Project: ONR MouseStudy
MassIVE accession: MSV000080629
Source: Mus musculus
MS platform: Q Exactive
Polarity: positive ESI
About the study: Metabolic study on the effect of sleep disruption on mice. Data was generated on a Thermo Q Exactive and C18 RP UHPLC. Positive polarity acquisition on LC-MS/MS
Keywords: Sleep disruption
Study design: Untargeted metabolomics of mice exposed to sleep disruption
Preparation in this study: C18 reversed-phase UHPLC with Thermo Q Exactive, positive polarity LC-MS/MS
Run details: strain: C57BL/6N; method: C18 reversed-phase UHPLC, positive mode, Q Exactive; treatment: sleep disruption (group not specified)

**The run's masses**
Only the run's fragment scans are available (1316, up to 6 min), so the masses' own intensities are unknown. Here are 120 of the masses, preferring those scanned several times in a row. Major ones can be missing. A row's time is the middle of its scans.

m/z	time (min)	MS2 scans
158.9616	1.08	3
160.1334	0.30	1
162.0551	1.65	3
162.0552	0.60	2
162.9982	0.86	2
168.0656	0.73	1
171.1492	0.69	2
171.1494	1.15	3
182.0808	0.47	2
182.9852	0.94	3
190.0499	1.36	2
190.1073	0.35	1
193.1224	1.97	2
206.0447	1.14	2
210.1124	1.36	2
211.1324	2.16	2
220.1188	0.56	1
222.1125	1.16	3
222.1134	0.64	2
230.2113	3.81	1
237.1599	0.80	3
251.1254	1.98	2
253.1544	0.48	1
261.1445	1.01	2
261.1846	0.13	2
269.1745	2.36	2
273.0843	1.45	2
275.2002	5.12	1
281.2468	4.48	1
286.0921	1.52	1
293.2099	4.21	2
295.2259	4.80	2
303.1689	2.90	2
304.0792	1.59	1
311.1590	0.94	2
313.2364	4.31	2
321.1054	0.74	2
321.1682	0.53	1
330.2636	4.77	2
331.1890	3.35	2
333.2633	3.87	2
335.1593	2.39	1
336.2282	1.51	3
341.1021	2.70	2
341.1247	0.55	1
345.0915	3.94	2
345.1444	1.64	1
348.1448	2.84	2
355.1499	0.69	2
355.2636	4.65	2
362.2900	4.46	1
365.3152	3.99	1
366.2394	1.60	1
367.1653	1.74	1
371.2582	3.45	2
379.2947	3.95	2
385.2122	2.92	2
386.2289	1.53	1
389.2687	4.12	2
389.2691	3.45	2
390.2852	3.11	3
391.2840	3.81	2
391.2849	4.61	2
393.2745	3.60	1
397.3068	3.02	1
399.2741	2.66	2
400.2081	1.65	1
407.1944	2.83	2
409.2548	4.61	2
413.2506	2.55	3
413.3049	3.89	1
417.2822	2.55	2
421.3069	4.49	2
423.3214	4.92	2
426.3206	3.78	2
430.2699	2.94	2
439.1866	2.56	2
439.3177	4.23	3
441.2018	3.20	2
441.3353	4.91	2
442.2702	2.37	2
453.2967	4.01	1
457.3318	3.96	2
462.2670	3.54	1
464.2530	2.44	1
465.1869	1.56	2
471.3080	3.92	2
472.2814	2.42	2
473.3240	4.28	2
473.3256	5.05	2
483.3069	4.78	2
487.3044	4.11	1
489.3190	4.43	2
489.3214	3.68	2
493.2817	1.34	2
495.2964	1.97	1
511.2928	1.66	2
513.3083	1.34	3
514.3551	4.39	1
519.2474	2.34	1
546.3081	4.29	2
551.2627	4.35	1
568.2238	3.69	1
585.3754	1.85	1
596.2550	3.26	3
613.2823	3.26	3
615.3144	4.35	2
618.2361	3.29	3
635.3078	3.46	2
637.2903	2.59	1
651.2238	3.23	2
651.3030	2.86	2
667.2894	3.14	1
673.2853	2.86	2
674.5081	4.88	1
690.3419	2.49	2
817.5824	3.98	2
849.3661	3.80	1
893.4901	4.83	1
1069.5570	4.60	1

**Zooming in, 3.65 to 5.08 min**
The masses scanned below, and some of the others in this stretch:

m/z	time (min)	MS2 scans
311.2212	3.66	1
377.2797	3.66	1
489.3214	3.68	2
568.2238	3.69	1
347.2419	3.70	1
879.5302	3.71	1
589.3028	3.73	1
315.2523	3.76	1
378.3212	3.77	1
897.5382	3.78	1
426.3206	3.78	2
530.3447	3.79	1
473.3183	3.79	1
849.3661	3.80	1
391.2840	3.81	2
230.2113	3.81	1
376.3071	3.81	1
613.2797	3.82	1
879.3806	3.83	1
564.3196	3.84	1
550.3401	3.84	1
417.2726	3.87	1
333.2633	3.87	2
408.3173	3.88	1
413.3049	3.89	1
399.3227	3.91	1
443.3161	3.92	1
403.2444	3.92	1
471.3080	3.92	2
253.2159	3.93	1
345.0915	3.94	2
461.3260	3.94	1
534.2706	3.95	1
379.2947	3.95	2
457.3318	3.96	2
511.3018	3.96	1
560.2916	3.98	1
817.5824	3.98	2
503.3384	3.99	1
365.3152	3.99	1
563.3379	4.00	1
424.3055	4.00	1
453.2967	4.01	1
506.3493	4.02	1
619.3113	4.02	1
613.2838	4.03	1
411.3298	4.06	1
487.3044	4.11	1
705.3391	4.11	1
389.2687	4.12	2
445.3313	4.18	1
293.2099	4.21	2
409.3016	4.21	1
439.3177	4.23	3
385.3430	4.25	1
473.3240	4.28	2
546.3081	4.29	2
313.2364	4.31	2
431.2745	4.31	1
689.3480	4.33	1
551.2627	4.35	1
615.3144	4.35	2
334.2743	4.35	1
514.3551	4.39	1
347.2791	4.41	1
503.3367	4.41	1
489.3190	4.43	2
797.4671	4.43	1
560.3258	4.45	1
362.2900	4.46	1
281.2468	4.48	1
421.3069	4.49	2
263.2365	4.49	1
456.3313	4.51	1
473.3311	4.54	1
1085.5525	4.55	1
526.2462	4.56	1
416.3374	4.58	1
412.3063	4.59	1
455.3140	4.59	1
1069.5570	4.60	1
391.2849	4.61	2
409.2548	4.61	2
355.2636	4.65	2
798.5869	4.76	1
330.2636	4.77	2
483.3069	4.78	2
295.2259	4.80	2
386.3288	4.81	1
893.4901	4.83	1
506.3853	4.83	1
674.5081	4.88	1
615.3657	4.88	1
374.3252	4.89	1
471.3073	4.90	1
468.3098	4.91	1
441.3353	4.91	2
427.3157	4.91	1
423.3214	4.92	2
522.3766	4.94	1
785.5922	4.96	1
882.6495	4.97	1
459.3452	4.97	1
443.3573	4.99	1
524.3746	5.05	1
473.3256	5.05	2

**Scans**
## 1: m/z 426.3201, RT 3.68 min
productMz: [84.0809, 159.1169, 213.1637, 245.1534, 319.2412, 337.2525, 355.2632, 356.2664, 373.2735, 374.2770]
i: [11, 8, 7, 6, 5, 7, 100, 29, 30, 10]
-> Composition C24H44NO5+; not identified further.
Peaks: 159.1169 C12H15+ | 213.1637 C16H21+ | 337.2525 C24H33O+ | 355.2632 C24H35O2+ | 373.2735 C24H37O3+ (2 H2O + NH3 lost)

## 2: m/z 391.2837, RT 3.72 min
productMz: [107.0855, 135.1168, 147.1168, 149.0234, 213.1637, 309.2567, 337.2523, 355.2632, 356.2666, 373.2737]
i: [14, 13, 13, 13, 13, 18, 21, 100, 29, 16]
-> [M+H]+ of C24H38O4; probably 12-Ketolithocholic acid, CC(CCC(=O)O)C1CCC2C3CCC4CC(O)CCC4(C)C3CC(=O)C12C or a near isomer.
Candidates for C24H38O4 [M+H]+, with the chance of each: 12-Ketolithocholic acid, CC(CCC(=O)O)C1CCC2C3CCC4CC(O)CCC4(C)C3CC(=O)C12C, p=29% | CC(CCC(=O)O)C1CCC2C3CCC4CCCCC4(C)C3C(=O)C(O)C12C, p=7% | 3beta-Hydroxy-11-oxo-5beta-cholan-24-oic Acid, CC(CCC(=O)O)C1CCC2C3CCC4CC(O)CCC4(C)C3C(=O)CC12C, p=4% | 3a,7k-chenodeoxy-cholic-acid, CC(CCC(=O)O)C1CCC2C3C(=O)CC4CC(O)CCC4(C)C3CCC12C, p=4% | 7beta-Hydroxy-12-oxo-5beta-cholan-24-oic Acid, CC(CCC(=O)O)C1CCC2C3C(O)CC4CCCCC4(C)C3CC(=O)C12C, p=4% | something else, p=52%
Peaks: 107.0855 C8H11+ | 135.1168 C10H15+ | 147.1168 C11H15+ | 149.0234 C8H5O3+ | 213.1637 C16H21+ | 309.2567 C23H33+ | 337.2523 C24H33O+ (3 H2O lost) | 355.2632 C24H35O2+ (2 H2O lost) | 373.2737 C24H37O3+ (H2O lost)

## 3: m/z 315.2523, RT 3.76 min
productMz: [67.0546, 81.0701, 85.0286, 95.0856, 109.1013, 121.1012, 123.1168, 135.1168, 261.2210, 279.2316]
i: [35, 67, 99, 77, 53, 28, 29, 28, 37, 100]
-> Ion C18H35O4+, likely [M+H]+ of C18H34O4; structure open.
Peaks: 67.0546 C5H7+ | 81.0701 C6H9+ | 85.0286 C4H5O2+ | 95.0856 C7H11+ | 109.1013 C8H13+ | 121.1012 C9H13+ | 123.1168 C9H15+ | 135.1168 C10H15+ | 261.2210 C18H29O+ (3 H2O lost) | 279.2316 C18H31O2+ (2 H2O lost)

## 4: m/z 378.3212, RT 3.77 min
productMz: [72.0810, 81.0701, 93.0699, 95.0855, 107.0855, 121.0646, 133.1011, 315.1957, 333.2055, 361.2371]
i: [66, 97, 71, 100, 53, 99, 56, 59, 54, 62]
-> Ranked ion formulas (unconfirmed): C20H44NO5+ 0.57. Under C20H44NO5+: peaks explained: 133.1011 C10H13+, 121.0646 C8H9O+, 107.0855 C8H11+, 95.0855 C7H11+, 93.0699 C7H9+, 81.0701 C6H9+.

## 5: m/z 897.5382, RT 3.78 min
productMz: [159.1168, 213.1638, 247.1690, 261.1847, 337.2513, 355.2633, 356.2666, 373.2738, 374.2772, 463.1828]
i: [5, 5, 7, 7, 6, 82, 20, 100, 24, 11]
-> Tentative composition C48H78N2NaO12+. This ion alone may not settle the call.
Peaks: 159.1168 C12H15+ | 213.1638 C16H21+ | 247.1690 C16H23O2+ | 261.1847 C17H25O2+ | 355.2633 C24H35O2+ | 373.2738 C24H37O3+

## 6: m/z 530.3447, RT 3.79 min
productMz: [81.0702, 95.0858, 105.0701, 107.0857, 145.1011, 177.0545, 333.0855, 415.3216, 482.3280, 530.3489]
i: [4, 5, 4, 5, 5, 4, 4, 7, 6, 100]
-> Tentative composition C31H48NO6+. A better scan would help confirm this.
Peaks: 81.0702 C6H9+ | 95.0858 C7H11+ | 105.0701 C8H9+ | 107.0857 C8H11+ | 145.1011 C11H13+ | 177.0545 C10H9O3+ | 415.3216 C27H43O3+ | 482.3280 C30H44NO4+ (CH4O2 lost) | 530.3489 C31H48NO6+ (precursor)

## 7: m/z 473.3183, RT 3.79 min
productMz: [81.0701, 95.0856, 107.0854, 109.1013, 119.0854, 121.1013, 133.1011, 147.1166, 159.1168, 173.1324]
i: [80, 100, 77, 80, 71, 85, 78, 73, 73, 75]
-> Fragments with one fitting formula: 173.1324 C13H17+, 159.1168 C12H15+, 147.1166 C11H15+, 133.1011 C10H13+, 121.1013 C9H13+, 119.0854 C9H11+, 109.1013 C8H13+, 107.0854 C8H11+, 95.0856 C7H11+, 81.0701 C6H9+.

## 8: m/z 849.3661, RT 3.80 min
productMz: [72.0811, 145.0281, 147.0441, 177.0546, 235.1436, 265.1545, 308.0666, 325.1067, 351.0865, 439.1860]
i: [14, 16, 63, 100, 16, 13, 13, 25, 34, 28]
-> Tentative composition C47H53N4O11+.
Peaks: 72.0811 C4H10N+ | 145.0281 C9H5O2+ | 147.0441 C9H7O2+ | 177.0546 C10H9O3+ | 235.1436 C13H19N2O2+ | 265.1545 C14H21N2O3+ | 308.0666 C16H10N3O4+ | 439.1860 C24H27N2O6+

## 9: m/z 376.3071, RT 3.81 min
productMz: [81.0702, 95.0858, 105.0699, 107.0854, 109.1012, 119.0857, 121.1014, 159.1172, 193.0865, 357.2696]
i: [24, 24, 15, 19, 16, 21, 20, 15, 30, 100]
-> Tentative composition C20H42NO5+. A better scan would help confirm this.
Peaks: 81.0702 C6H9+ | 95.0858 C7H11+ | 105.0699 C8H9+ | 107.0854 C8H11+ | 109.1012 C8H13+ | 119.0857 C9H11+ | 121.1014 C9H13+ | 159.1172 C12H15+

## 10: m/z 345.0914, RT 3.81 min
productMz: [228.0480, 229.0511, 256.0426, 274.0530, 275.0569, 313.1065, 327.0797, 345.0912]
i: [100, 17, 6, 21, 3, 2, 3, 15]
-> Tentative composition C17H17N2O4S+. A better scan would help confirm this.
Peaks: 228.0480 C13H10NOS+ | 256.0426 C14H10NO2S+ (C3H7NO2 lost) | 274.0530 C14H12NO3S+ (C3H5NO lost) | 345.0912 C17H17N2O4S+ (precursor)

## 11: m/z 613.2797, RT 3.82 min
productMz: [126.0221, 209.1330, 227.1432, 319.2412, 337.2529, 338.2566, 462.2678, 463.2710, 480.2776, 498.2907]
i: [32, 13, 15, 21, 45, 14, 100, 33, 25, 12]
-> [M+NH4]+ of C26H45NO10S2; a weak lead is 3-Sulfocholyltaurine, CC(CCC(=O)NCCS(=O)(=O)O)C1CCC2C3C(O)CC4CC(OS(=O)(=O)O)CCC4(C)C3CC(O)C12C or something close to it.
Candidates for C26H45NO10S2 [M+NH4]+, with the chance of each: 3-Sulfocholyltaurine, CC(CCC(=O)NCCS(=O)(=O)O)C1CCC2C3C(O)CC4CC(OS(=O)(=O)O)CCC4(C)C3CC(O)C12C, p=28% | CC(CCC(=O)NCCS(=O)(=O)O)C1CCC2C3C(OS(=O)(=O)O)CC4CC(O)CCC4(C)C3CC(O)C12C, p=14% | CC(CCC(=O)NCCS(=O)(=O)O)C1CCC2C3C(O)CC4CC(O)CCC4(C)C3CC(OS(=O)(=O)O)C12C (in silico), p=3% | something else, p=55%
Peaks: 126.0221 C2H8NO3S+ | 227.1432 C16H19O+ | 462.2678 C22H40NO9+ | 498.2907 C23H48NO6S2+

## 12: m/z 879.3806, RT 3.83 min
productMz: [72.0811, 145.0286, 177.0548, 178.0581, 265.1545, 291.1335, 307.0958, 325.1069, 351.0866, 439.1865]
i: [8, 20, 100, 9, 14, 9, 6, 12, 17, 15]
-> Ion C48H55N4O12+, likely [M+H]+ of C48H54N4O12; structure open.
Peaks: 72.0811 C4H10N+ | 145.0286 C9H5O2+ | 177.0548 C10H9O3+ | 265.1545 C14H21N2O3+ | 291.1335 C15H19N2O4+ | 307.0958 C19H15O4+ | 439.1865 C24H27N2O6+

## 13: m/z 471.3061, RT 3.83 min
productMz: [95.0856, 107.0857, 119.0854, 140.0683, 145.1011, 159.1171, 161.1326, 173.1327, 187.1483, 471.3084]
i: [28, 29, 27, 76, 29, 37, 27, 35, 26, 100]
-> Fragments with one fitting formula: 173.1327 C13H17+, 161.1326 C12H17+, 159.1171 C12H15+, 145.1011 C11H13+, 119.0854 C9H11+, 107.0857 C8H11+, 95.0856 C7H11+.

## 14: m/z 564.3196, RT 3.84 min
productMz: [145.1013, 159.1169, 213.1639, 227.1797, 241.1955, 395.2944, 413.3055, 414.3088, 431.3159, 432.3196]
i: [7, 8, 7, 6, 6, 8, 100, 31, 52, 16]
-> Ion C27H50NO9S+, likely [M+NH4]+ of C27H46O9S; structure open.

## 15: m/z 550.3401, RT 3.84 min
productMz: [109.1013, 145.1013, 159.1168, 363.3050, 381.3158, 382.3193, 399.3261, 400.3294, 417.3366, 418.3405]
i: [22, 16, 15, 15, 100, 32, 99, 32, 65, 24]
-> Ion C27H52NO8S+, likely [M+NH4]+ of C27H48O8S; structure open.

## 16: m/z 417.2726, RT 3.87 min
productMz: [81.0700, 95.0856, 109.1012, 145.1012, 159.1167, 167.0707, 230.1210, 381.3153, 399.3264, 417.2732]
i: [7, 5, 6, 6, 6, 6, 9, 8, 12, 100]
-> Ion C22H38N2NaO4+, likely [M+Na]+ of C22H38N2O4; structure open. This ion alone may not settle the call.
Peaks: 81.0700 C6H9+ | 95.0856 C7H11+ | 109.1012 C8H13+ | 145.1012 C11H13+ | 159.1167 C12H15+ | 167.0707 C9H11O3+ | 417.2732 C22H38N2NaO4+ (precursor)

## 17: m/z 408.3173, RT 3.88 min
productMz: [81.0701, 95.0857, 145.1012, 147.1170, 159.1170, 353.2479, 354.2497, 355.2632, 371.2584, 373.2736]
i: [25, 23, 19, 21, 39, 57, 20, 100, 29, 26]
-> Fragments with one fitting formula: 159.1170 C12H15+, 147.1170 C11H15+, 145.1012 C11H13+, 95.0857 C7H11+, 81.0701 C6H9+.

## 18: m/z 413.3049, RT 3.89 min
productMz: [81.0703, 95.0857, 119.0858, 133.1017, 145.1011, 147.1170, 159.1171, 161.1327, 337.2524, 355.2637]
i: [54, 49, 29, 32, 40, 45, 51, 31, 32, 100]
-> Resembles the [M+H-H2O]+ spectrum of 9-acetyl-17-hydroxy-10,14-dimethyl-20-oxahexacyclo[11.9.0.0<2,10>.0<4,9>.0<14, 19>.0<19,21>]docosane (CC(=O)C12CCCCC1CC1C3CC4OC45CC(O)CCC5(C)C3CCC12C, m/z 369.2788); the precursor differs by +C2H4O. Ion formula C27H41O3+. The formula is firmer than the structure.
Peaks: 81.0703 C6H9+ | 95.0857 C7H11+ | 119.0858 C9H11+ | 133.1017 C10H13+ | 145.1011 C11H13+ | 147.1170 C11H15+ | 159.1171 C12H15+ | 161.1327 C12H17+

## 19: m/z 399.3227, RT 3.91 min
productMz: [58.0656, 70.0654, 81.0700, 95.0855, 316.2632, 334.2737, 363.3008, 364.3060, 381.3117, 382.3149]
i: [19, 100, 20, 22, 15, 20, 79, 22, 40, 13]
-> Ion C22H43N2O4+, likely [M+H]+ of C22H42N2O4; structure open.
Peaks: 58.0656 C3H8N+ | 70.0654 C4H8N+ | 81.0700 C6H9+ | 95.0855 C7H11+ | 316.2632 C21H34NO+ | 334.2737 C21H36NO2+ | 363.3008 C22H39N2O2+ (2 H2O lost) | 381.3117 C22H41N2O3+ (H2O lost)

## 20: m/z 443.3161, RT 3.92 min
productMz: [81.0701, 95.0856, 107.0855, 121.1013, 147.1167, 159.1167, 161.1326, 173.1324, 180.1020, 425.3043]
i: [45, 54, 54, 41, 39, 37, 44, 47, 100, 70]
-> Composition C28H43O4+; not identified further.
Peaks: 81.0701 C6H9+ | 95.0856 C7H11+ | 107.0855 C8H11+ | 121.1013 C9H13+ | 147.1167 C11H15+ | 159.1167 C12H15+ | 161.1326 C12H17+ | 173.1324 C13H17+ | 425.3043 C28H41O3+ (H2O lost)

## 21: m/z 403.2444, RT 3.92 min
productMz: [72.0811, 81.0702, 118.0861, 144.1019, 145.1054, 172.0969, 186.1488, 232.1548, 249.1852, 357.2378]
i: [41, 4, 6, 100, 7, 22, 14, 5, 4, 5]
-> Tentative composition C19H35N2O7+.
Peaks: 72.0811 C4H10N+ | 118.0861 C5H12NO2+ | 144.1019 C7H14NO2+ | 172.0969 C8H14NO3+ | 186.1488 C10H20NO2+ | 232.1548 C11H22NO4+ | 357.2378 C18H33N2O5+ (CH2O2 lost)

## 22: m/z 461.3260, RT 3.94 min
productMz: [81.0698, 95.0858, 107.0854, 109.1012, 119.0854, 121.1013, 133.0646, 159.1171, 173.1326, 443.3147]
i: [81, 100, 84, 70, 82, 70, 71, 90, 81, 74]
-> Mass differences fit H2O to 443.3147. Fragments with one fitting formula: 173.1326 C13H17+, 159.1171 C12H15+, 121.1013 C9H13+, 119.0854 C9H11+, 109.1012 C8H13+, 107.0854 C8H11+, 95.0858 C7H11+, 81.0698 C6H9+.

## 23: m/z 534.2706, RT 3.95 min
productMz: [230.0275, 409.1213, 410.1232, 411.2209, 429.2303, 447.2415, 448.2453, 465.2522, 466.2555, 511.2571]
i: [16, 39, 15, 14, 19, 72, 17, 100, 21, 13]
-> Unknown.

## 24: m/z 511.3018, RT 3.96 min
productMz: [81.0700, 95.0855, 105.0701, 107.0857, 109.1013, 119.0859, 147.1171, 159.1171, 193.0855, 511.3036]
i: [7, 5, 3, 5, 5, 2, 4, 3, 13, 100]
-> Fragments with one fitting formula: 159.1171 C12H15+, 147.1171 C11H15+, 119.0859 C9H11+, 109.1013 C8H13+, 107.0857 C8H11+, 105.0701 C8H9+, 95.0855 C7H11+, 81.0700 C6H9+. Ranked ion formulas (unconfirmed): C26H43N2O8+ 0.25.

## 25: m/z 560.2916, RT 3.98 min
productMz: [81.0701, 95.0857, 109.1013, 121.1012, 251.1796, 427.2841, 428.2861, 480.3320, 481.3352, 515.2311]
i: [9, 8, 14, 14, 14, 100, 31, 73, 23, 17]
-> Tentative composition C24H42N5O10+. The call may need more than this one scan.

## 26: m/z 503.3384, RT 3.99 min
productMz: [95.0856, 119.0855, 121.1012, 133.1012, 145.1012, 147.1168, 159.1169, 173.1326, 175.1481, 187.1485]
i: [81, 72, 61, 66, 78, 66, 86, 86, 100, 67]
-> [M+H]+ of C30H46O6; a weak lead is ilexgeninA, CC1CCC2(C(=O)O)CCC3(C)C(=CCC4C5(C)CCC(O)C(C)(C(=O)O)C5CCC43C)C2C1(C)O or something close to it.
Peaks: 95.0856 C7H11+ | 119.0855 C9H11+ | 121.1012 C9H13+ | 133.1012 C10H13+ | 145.1012 C11H13+ | 147.1168 C11H15+ | 159.1169 C12H15+ | 173.1326 C13H17+ | 175.1481 C13H19+ | 187.1485 C14H19+

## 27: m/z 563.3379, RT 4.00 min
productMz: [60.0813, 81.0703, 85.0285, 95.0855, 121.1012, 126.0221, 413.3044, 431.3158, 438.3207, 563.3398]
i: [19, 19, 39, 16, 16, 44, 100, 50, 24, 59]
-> Ion C27H51N2O8S+, likely [M+H]+ of C27H50N2O8S; structure open. A better scan would help confirm this.
Candidates for C27H50N2O8S [M+H]+, with the chance of each: C[N+](C)(C)CC(CC(=O)[O-])OC(=O)CCCCCCCC=CCCCCCCCC(=O)NCCS(=O)(=O)O (in silico), p=15% | something else, p=85%
Peaks: 60.0813 C3H10N+ | 81.0703 C6H9+ | 85.0285 C4H5O2+ | 95.0855 C7H11+ | 121.1012 C9H13+ | 126.0221 C2H8NO3S+ | 438.3207 C25H44NO5+ | 563.3398 C27H51N2O8S+ (precursor)

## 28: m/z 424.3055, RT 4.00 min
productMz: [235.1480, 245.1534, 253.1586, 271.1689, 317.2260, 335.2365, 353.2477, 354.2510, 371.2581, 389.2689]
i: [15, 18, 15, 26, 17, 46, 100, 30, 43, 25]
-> [M+NH4]+ of C24H38O5; best candidate, uncertain: 7-Ketodeoxycholic acid, CC(CCC(=O)O)C1CCC2C3C(=O)CC4CC(O)CCC4(C)C3CC(O)C12C.
Candidates for C24H38O5 [M+NH4]+, with the chance of each: 7-Ketodeoxycholic acid, CC(CCC(=O)O)C1CCC2C3C(=O)CC4CC(O)CCC4(C)C3CC(O)C12C, p=66% | something else, p=34%
Peaks: 335.2365 C24H31O+ | 353.2477 C24H33O2+ | 371.2581 C24H35O3+ (2 H2O + NH3 lost) | 389.2689 C24H37O4+ (H2O + NH3 lost)

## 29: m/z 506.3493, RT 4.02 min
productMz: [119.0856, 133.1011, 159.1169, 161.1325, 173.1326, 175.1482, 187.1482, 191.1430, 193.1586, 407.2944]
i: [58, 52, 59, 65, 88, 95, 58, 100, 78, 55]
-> Ion C29H48NO6+, likely [M+NH4]+ of C29H44O6; structure open. A better scan would help confirm this.
Peaks: 119.0856 C9H11+ | 133.1011 C10H13+ | 159.1169 C12H15+ | 161.1325 C12H17+ | 173.1326 C13H17+ | 175.1482 C13H19+ | 187.1482 C14H19+ | 191.1430 C13H19O+ | 193.1586 C13H21O+ | 407.2944 C28H39O2+

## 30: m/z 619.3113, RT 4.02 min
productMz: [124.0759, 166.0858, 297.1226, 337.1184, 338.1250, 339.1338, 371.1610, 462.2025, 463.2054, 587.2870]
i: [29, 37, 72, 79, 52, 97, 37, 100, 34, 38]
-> Mass differences fit CH4O to 587.2870. Fragments with one fitting formula: 124.0759 C7H10NO+.

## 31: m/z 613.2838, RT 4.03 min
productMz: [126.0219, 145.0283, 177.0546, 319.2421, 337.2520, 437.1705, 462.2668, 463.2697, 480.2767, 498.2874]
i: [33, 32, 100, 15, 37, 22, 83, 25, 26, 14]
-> Ion C26H49N2O10S2+, likely [M+NH4]+ of C26H45NO10S2; structure open. Class: Steroids and steroid derivatives.
Candidates for C26H45NO10S2 [M+NH4]+, with the chance of each: 3-Sulfocholyltaurine, CC(CCC(=O)NCCS(=O)(=O)O)C1CCC2C3C(O)CC4CC(OS(=O)(=O)O)CCC4(C)C3CC(O)C12C, p=11% | something else, p=89%
Peaks: 126.0219 C2H8NO3S+ | 145.0283 C9H5O2+ | 177.0546 C10H9O3+ | 437.1705 C18H31NO9S+•

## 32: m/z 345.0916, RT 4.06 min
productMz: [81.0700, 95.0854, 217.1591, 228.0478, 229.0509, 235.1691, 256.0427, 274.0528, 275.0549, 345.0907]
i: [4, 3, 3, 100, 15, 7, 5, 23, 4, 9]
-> Ranked ion formulas (unconfirmed): C17H17N2O4S+ 0.17.

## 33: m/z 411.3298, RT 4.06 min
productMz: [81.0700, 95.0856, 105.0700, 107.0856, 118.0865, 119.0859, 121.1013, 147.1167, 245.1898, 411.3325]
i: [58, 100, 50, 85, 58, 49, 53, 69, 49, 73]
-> Fragments with one fitting formula: 147.1167 C11H15+, 121.1013 C9H13+, 119.0859 C9H11+, 118.0865 C5H12NO2+, 107.0856 C8H11+, 105.0700 C8H9+, 95.0856 C7H11+, 81.0700 C6H9+.

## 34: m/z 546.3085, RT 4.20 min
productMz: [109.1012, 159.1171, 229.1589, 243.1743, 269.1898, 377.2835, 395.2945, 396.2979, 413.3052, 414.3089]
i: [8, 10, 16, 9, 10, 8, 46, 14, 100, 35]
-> Tentative composition C27H48NO8S+.

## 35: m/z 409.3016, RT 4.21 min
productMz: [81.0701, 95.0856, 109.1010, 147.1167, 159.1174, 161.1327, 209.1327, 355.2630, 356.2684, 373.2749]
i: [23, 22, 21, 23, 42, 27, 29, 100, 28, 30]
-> Fragments with one fitting formula: 161.1327 C12H17+, 159.1174 C12H15+, 147.1167 C11H15+, 109.1010 C8H13+, 95.0856 C7H11+, 81.0701 C6H9+.

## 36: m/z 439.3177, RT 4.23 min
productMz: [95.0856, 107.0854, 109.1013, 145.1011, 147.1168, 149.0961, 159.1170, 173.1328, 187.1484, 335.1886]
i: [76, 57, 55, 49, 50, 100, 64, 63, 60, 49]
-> Tentative composition C29H43O3+.
Peaks: 95.0856 C7H11+ | 107.0854 C8H11+ | 109.1013 C8H13+ | 145.1011 C11H13+ | 147.1168 C11H15+ | 149.0961 C10H13O+ | 159.1170 C12H15+ | 173.1328 C13H17+ | 187.1484 C14H19+

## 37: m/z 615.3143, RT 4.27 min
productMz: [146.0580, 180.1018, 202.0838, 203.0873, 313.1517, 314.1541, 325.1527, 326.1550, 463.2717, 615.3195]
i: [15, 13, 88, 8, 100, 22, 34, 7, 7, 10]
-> [M+Na]+ of C33H44N4O6, probably Urobilinogen, CCC1=C(C)C(Cc2[nH]c(Cc3[nH]c(CC4NC(=O)C(C)=C4CC)c(C)c3CCC(=O)O)c(CCC(=O)O)c2C)NC1=O.
Candidates for C33H44N4O6 [M+Na]+, with the chance of each: Urobilinogen, CCC1=C(C)C(Cc2[nH]c(Cc3[nH]c(CC4NC(=O)C(C)=C4CC)c(C)c3CCC(=O)O)c(CCC(=O)O)c2C)NC1=O, p=71% | CCC1=C(C)C(Cc2[nH]c(Cc3[nH]c(CC4NC(=O)C(CC)=C4C)c(C)c3CCC(=O)O)c(CCC(=O)O)c2C)NC1=O, p=8% | something else, p=21%
Peaks: 146.0580 C7H9NNaO+ | 180.1018 C10H14NO2+ | 202.0838 C10H13NNaO2+ | 325.1527 C17H22N2NaO3+ | 615.3195 C33H44N4NaO6+ (precursor)

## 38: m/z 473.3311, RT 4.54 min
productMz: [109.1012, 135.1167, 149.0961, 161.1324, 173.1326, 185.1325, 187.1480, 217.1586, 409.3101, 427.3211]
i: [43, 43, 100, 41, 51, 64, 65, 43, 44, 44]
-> Fragments with one fitting formula: 173.1326 C13H17+, 161.1324 C12H17+, 135.1167 C10H15+, 109.1012 C8H13+.

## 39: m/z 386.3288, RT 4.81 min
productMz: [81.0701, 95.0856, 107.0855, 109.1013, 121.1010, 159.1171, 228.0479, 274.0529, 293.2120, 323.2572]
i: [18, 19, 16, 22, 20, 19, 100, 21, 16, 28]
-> Fragments with one fitting formula: 159.1171 C12H15+, 121.1010 C9H13+, 109.1013 C8H13+, 107.0855 C8H11+, 95.0856 C7H11+, 81.0701 C6H9+.

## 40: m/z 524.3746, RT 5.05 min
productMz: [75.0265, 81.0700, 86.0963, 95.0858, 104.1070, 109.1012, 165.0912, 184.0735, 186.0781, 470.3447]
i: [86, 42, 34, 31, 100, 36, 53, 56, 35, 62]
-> Mass differences fit 3 H2O to 470.3447. Fragments with one fitting formula: 109.1012 C8H13+, 104.1070 C5H14NO+, 95.0858 C7H11+, 86.0963 C5H12N+, 81.0700 C6H9+. Ranked ion formulas (unconfirmed): C30H54NO4S+ 0.08.

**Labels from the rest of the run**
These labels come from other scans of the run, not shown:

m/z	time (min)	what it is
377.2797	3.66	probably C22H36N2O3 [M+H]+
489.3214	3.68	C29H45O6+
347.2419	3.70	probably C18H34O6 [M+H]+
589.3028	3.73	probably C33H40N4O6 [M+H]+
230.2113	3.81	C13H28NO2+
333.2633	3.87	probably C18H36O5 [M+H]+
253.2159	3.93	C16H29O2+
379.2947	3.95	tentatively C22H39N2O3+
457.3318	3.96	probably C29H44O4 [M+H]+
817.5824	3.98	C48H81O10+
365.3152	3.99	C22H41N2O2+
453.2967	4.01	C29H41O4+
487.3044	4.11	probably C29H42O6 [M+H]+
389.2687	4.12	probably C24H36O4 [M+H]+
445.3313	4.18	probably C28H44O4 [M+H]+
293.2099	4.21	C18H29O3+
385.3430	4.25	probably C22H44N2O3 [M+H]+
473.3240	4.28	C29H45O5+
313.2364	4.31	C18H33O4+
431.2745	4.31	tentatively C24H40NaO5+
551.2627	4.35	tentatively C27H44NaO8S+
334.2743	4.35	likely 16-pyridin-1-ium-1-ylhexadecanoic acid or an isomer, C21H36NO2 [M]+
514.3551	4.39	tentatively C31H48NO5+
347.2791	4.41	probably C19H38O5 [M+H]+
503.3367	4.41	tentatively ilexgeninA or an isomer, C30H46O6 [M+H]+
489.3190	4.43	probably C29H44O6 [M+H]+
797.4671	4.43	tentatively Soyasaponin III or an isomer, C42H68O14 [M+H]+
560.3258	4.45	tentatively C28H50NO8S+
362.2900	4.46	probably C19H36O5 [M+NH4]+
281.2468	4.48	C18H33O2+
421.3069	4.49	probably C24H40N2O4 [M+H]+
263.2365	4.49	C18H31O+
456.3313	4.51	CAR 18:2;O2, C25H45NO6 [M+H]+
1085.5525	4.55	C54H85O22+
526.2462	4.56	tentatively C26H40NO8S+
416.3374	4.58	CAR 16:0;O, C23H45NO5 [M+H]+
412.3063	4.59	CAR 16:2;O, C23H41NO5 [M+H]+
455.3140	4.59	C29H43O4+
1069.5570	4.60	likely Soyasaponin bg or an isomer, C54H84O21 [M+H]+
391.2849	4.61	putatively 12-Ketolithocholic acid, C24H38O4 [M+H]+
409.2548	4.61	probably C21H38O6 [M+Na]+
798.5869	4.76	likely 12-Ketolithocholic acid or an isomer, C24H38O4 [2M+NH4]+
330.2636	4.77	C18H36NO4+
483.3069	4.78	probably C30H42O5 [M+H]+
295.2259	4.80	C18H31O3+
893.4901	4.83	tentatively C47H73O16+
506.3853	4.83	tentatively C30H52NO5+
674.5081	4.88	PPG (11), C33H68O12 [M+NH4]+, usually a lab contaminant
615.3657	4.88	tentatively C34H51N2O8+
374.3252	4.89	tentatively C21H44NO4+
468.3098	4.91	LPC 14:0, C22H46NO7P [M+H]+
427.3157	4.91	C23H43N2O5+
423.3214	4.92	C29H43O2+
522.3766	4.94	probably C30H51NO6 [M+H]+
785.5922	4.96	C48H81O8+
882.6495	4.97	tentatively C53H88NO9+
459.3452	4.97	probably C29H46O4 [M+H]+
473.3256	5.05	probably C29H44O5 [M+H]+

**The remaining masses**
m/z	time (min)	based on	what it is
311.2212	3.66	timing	probably [M+H-2H2O]+ of the molecule that gives 347.2419 (C18H34O6)
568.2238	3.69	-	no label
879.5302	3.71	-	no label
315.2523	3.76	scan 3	probably C18H34O4 [M+H]+
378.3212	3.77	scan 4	no label
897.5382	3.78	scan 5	tentatively C48H78N2NaO12+
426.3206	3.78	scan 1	C24H44NO5+
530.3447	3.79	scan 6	tentatively C31H48NO6+
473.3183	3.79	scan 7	no label
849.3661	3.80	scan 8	tentatively C47H53N4O11+
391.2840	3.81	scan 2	likely 12-Ketolithocholic acid or an isomer, C24H38O4 [M+H]+
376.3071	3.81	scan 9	tentatively C20H42NO5+
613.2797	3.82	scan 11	tentatively 3-Sulfocholyltaurine or an isomer, C26H45NO10S2 [M+NH4]+
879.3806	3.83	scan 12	probably C48H54N4O12 [M+H]+
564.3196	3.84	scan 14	probably C27H46O9S [M+NH4]+
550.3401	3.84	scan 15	probably C27H48O8S [M+NH4]+
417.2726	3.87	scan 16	probably C22H38N2O4 [M+Na]+
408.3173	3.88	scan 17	no label
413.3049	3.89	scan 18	C27H41O3+
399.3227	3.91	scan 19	probably C22H42N2O4 [M+H]+
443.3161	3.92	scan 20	C28H43O4+
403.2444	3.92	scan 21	tentatively C19H35N2O7+
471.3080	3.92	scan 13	no label
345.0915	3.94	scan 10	tentatively C17H17N2O4S+
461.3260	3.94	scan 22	no label
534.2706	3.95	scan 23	no label
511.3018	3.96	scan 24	no label
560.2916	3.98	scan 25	tentatively C24H42N5O10+
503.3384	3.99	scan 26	tentatively ilexgeninA or an isomer, C30H46O6 [M+H]+
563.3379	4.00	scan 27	probably C27H50N2O8S [M+H]+
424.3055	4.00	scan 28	tentatively 7-Ketodeoxycholic acid, C24H38O5 [M+NH4]+
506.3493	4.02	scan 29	probably C29H44O6 [M+NH4]+
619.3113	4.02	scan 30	no label
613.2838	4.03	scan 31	probably C26H45NO10S2 [M+NH4]+
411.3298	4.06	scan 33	no label
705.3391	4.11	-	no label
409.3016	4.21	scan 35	no label
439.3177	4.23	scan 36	tentatively C29H43O3+
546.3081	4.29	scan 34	tentatively C27H48NO8S+
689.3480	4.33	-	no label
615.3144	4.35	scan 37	likely Urobilinogen, C33H44N4O6 [M+Na]+
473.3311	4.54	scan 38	no label
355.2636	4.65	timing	probably [M+H-2H2O]+ of the molecule that gives 391.2849 (putatively 12-Ketolithocholic acid)
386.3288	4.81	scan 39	no label
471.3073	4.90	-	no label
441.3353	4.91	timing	probably [M+H-H2O]+ of the molecule that gives 459.3452 (C29H46O4)
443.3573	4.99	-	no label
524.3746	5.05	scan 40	no label

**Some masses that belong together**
- At 3.70 min, 2 masses probably come from one molecule, C18H34O6: 347.2419 [M+H]+ and 311.2212 [M+H-2H2O]+.
- At 4.61 min, 2 masses probably come from one molecule, putatively 12-Ketolithocholic acid (C24H38O4): 391.2849 [M+H]+ and 355.2636 [M+H-2H2O]+.
- At 4.97 min, 2 masses probably come from one molecule, C29H46O4: 459.3452 [M+H]+ and 441.3353 [M+H-H2O]+.